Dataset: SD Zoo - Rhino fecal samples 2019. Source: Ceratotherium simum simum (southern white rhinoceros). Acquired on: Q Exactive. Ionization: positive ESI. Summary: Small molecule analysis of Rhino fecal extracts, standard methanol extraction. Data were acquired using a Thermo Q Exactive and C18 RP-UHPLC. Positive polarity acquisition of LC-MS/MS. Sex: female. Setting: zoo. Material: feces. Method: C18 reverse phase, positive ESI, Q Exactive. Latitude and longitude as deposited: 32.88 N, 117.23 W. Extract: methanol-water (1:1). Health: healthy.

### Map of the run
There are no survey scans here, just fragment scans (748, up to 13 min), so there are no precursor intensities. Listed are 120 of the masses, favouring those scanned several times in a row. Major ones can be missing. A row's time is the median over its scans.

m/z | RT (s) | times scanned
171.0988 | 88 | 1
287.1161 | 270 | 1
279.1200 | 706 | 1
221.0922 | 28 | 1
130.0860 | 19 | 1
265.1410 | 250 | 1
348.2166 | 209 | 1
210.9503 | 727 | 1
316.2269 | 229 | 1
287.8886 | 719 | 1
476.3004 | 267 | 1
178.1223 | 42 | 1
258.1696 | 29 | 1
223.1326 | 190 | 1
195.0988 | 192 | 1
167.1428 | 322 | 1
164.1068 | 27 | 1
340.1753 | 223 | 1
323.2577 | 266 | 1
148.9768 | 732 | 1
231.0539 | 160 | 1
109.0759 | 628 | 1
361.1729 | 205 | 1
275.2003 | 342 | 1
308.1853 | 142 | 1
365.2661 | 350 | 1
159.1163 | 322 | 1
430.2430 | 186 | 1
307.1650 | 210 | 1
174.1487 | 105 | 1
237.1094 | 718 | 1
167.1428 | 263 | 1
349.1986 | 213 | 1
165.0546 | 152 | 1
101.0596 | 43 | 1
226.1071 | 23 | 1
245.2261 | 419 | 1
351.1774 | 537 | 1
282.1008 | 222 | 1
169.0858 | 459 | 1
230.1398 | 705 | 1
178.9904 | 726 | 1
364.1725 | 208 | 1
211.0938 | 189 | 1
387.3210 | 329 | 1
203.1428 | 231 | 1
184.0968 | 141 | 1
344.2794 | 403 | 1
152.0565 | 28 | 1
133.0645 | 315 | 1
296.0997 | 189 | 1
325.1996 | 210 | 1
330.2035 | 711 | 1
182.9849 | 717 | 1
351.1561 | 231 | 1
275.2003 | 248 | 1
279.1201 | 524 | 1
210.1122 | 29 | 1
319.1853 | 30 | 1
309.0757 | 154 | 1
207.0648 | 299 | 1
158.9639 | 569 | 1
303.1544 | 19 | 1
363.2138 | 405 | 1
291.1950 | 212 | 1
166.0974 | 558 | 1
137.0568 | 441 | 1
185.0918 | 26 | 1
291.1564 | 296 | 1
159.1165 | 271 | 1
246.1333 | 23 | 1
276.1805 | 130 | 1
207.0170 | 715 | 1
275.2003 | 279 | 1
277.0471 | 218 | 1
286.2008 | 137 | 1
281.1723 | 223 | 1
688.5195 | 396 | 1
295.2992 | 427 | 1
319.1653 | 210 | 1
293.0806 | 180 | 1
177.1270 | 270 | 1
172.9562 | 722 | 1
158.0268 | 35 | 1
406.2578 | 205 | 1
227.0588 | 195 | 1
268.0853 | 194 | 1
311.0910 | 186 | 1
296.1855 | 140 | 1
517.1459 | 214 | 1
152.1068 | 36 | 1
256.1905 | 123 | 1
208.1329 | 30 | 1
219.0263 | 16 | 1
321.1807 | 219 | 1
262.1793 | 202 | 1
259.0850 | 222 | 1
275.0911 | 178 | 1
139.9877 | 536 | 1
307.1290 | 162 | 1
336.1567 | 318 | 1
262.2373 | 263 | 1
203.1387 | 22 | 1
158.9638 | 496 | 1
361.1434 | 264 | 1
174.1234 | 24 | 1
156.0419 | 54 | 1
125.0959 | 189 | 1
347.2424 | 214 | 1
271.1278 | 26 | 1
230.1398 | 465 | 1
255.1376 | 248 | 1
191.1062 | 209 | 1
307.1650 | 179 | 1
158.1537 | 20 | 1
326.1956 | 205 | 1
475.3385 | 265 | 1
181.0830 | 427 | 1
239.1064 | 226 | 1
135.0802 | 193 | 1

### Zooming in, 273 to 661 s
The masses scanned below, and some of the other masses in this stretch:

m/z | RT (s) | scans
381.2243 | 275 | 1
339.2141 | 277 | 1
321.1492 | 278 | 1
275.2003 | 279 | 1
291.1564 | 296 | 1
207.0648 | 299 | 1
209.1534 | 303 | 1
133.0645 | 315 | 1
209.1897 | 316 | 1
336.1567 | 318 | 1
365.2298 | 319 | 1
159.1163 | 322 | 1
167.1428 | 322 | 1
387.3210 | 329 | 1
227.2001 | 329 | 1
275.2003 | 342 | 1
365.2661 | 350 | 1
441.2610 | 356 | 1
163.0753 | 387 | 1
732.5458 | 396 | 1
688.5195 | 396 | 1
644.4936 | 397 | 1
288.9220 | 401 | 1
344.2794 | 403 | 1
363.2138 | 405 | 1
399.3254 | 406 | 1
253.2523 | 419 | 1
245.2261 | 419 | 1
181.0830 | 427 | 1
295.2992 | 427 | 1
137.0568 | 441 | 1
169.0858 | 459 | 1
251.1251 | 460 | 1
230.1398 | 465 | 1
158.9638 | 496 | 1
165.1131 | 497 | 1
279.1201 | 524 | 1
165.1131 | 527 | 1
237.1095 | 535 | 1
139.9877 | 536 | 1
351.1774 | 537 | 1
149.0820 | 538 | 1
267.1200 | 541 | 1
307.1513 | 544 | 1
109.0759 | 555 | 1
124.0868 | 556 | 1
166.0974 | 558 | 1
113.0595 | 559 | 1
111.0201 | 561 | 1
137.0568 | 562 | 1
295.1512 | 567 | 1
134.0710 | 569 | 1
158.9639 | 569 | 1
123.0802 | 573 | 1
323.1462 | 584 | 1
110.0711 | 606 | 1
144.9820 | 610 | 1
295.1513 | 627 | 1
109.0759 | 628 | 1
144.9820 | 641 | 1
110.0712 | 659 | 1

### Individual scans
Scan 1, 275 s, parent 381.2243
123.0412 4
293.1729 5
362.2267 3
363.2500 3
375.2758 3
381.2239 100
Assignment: Best ion formula, uncertain: C19H34NaO6+. This scan alone may not settle the call.

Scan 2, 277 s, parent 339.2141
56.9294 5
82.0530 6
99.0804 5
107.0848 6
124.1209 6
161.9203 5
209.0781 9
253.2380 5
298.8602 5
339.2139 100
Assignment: Best ion formula, uncertain: C17H32NaO5+. This scan alone may not settle the call.

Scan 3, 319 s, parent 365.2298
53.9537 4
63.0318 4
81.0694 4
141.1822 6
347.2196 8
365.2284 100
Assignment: Best ion formula, uncertain: C19H34NaO5+. Another ion of the same compound would help confirm this.

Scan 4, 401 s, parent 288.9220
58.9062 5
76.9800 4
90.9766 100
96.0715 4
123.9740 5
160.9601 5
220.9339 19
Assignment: Likely inorganic or metal-containing ion. (p = 0.65)

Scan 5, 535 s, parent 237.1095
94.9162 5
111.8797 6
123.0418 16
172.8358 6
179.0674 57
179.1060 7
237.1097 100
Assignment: The ion is C11H18NaO4+. (p = 0.98).
Fragment ions: 237.1097 precursor; 179.1060 C11H15O2+; 179.0674 C8H12NaO3+; 123.0418 C5H8NaO2+

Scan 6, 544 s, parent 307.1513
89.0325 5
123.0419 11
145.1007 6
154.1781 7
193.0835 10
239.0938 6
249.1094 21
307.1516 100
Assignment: Best ion formula, uncertain: C15H24NaO5+. (p = 0.82).
Fragment ions: 307.1516 precursor; 249.1094 C12H18NaO4+; 193.0835 C9H14NaO3+; 145.1007 C11H13+; 123.0419 C5H8NaO2+

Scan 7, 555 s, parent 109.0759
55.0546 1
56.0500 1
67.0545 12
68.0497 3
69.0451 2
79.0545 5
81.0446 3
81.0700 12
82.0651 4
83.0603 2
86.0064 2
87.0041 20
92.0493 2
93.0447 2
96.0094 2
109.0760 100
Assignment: Likely formula C6H8N2 ([M+H]+, ion C6H9N2+).

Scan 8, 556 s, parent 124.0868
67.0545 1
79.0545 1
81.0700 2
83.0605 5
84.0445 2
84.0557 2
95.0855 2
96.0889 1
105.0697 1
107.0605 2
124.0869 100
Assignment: The ion is C6H10N3+. (p = 1.00). Class: Diazines.
Fragment ions: 124.0869 precursor; 107.0605 C6H7N2+; 84.0557 C3H6N3+; 83.0605 C4H7N2+; 67.0545 C5H7+

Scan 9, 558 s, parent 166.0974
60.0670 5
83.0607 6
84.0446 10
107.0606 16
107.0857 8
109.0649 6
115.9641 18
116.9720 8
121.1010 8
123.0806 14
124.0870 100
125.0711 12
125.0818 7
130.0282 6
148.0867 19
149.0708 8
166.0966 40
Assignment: Likely formula C8H11N3O ([M+H]+, ion C8H12N3O+). (p = 0.92).
Fragment ions: 166.0966 precursor; 149.0708 C8H9N2O+; 148.0867 C8H10N3+; 125.0711 C6H9N2O+; 124.0870 C6H10N3+; 109.0649 C7H9O+; 107.0606 C6H7N2+; 84.0446 C4H6NO+; 83.0607 C4H7N2+

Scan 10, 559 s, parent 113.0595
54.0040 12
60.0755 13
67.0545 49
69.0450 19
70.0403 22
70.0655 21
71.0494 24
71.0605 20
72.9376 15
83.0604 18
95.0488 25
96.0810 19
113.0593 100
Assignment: Losses from the precursor: H2O to 95.0488, C2H2O to 71.0494, CH2O2 to 67.0545. Small ions: 95.0488 C6H7O+, 83.0604 C4H7N2+, 71.0605 C3H7N2+, 71.0494 C4H7O+, 70.0403 C2H4N3+, 69.0450 C3H5N2+, 67.0545 C5H7+. No formula scored well. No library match.

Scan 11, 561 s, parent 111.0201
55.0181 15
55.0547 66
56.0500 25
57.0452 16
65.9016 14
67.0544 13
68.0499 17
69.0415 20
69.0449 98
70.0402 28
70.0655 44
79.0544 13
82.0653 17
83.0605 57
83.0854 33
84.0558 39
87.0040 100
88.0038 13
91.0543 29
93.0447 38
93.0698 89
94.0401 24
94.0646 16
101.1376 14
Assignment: Small ions: 55.0181 C3H3O+. No formula scored well. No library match.

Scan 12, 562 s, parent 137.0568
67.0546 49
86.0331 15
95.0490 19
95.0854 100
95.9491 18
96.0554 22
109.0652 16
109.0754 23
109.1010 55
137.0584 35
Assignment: Best ion formula, uncertain: C6H10NaO2+. May be an in-source fragment.

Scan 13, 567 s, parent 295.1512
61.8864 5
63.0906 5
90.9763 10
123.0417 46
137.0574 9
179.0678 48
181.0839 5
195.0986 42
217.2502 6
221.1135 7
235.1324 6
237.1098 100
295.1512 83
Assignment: Likely formula C14H24O5 ([M+Na]+, ion C14H24NaO5+). (p = 0.82).
Fragment ions: 295.1512 precursor; 237.1098 C11H18NaO4+; 235.1324 C14H19O3+; 195.0986 C9H16NaO3+; 181.0839 C8H14NaO3+; 179.0678 C8H12NaO3+; 137.0574 C6H10NaO2+; 123.0417 C5H8NaO2+
Chance of each structure for C14H24O5 [M+Na]+: CC(CC1COC(C)(C)O1)C1OC(C)(C)OC1C=O 0.10; CC=CC1OC(C)(C)OC1C(O)C1COC(C)(C)O1 0.05; none of these 0.85

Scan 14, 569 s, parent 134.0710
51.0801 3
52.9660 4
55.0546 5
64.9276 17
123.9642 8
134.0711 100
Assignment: Best ion formula, uncertain: C7H8N3+.

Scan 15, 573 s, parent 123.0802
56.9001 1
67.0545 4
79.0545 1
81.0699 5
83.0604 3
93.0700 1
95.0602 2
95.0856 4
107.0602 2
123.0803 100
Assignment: Likely formula C8H10O ([M+H]+, ion C8H11O+). (p = 0.99).
Fragment ions: 123.0803 precursor; 95.0856 C7H11+; 93.0700 C7H9+; 81.0699 C6H9+; 79.0545 C6H7+; 67.0545 C5H7+
Chance of each structure for C8H10O [M+H]+: 3,4-Xylenol, Cc1ccc(O)cc1C 0.08; 2,6-Xylenol, Cc1cccc(C)c1O 0.06; 4-Ethylphenol, CCc1ccc(O)cc1 0.05; 2,4-dimethylphenol, Cc1ccc(O)c(C)c1 0.04; 2,3-dimethylphenol, Cc1cccc(O)c1C 0.04; none of these 0.73

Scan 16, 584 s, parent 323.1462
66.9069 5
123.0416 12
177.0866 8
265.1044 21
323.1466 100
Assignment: Best ion formula, uncertain: C15H24NaO6+. (p = 0.86).
Fragment ions: 323.1466 precursor; 265.1044 C12H18NaO5+; 123.0416 C5H8NaO2+

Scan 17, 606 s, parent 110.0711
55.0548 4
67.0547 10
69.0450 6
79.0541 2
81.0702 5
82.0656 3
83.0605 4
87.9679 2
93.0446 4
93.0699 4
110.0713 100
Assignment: The ion is C5H8N3+.

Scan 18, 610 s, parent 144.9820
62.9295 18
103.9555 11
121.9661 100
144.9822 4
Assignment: Likely inorganic or metal-containing ion. (p = 0.80)

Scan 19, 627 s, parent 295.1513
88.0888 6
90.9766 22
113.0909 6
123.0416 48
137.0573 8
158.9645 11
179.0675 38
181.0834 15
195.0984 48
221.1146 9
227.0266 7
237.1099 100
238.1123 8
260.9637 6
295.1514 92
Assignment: Likely formula C14H24O5 ([M+Na]+, ion C14H24NaO5+). (p = 0.81).
Fragment ions: 295.1514 precursor; 237.1099 C11H18NaO4+; 221.1146 C11H18NaO3+; 195.0984 C9H16NaO3+; 181.0834 C8H14NaO3+; 179.0675 C8H12NaO3+; 137.0573 C6H10NaO2+; 123.0416 C5H8NaO2+
Chance of each structure for C14H24O5 [M+Na]+: CC(CC1COC(C)(C)O1)C1OC(C)(C)OC1C=O 0.10; CC=CC1OC(C)(C)OC1C(O)C1COC(C)(C)O1 0.05; none of these 0.85

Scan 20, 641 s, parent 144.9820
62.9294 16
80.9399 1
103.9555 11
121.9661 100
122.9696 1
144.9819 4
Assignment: Likely inorganic or metal-containing ion. (p = 0.80)

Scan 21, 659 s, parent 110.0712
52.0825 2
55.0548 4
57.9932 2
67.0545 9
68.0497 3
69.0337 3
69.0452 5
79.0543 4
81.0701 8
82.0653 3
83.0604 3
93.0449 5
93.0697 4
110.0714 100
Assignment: The ion is C5H8N3+.

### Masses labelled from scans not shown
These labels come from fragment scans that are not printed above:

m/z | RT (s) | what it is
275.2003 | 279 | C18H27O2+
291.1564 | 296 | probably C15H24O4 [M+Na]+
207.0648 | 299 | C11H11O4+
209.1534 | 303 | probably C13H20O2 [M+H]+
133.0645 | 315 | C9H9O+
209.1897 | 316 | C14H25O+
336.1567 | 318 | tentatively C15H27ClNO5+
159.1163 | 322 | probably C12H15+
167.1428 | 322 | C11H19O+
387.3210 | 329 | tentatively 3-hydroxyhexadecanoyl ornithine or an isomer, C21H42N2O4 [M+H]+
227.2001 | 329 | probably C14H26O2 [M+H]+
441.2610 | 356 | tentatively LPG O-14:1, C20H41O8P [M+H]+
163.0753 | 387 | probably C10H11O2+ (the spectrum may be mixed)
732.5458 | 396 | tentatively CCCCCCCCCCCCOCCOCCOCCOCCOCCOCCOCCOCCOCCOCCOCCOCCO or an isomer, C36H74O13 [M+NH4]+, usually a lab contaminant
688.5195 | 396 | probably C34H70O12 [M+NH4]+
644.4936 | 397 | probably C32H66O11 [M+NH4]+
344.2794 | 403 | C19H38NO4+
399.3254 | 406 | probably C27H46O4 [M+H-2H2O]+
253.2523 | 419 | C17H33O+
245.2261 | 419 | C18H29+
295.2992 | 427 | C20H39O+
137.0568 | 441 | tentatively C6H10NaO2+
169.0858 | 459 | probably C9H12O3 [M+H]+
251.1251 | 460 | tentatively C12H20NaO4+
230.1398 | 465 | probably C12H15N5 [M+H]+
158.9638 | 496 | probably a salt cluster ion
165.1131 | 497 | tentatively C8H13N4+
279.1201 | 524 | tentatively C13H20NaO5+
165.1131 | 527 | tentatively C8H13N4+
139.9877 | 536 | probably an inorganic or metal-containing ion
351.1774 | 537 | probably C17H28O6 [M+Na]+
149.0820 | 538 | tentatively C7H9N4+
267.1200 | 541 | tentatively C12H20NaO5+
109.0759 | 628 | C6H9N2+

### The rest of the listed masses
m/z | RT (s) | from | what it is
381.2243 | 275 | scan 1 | tentatively C19H34NaO6+
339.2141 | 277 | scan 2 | tentatively C17H32NaO5+
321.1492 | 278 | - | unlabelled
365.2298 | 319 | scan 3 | tentatively C19H34NaO5+
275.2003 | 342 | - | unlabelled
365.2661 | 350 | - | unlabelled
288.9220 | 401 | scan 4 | probably an inorganic or metal-containing ion
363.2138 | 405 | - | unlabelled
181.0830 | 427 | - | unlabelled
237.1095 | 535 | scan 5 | C11H18NaO4+
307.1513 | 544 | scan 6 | tentatively C15H24NaO5+
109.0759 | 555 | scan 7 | probably C6H8N2 [M+H]+
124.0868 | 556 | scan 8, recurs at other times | C6H10N3+ (perhaps background, or a peak's tail)
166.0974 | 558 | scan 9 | probably C8H11N3O [M+H]+
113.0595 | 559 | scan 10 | unlabelled
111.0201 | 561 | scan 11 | unlabelled
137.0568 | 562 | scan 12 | tentatively C6H10NaO2+
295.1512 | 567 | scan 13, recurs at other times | probably C14H24O5 [M+Na]+ (perhaps background, or a peak's tail)
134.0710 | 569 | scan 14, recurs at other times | tentatively C7H8N3+ (perhaps background, or a peak's tail)
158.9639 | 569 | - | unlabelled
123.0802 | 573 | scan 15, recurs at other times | probably C8H10O [M+H]+ (perhaps background, or a peak's tail)
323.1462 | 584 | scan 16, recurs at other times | tentatively C15H24NaO6+ (perhaps background, or a peak's tail)
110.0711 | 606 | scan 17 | probably C5H8N3+
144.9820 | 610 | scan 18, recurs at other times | probably an inorganic or metal-containing ion (perhaps background, or a peak's tail)
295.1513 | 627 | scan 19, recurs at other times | probably C14H24O5 [M+Na]+ (perhaps background, or a peak's tail)
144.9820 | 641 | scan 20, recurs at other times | probably an inorganic or metal-containing ion (perhaps background, or a peak's tail)
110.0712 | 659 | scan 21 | probably C5H8N3+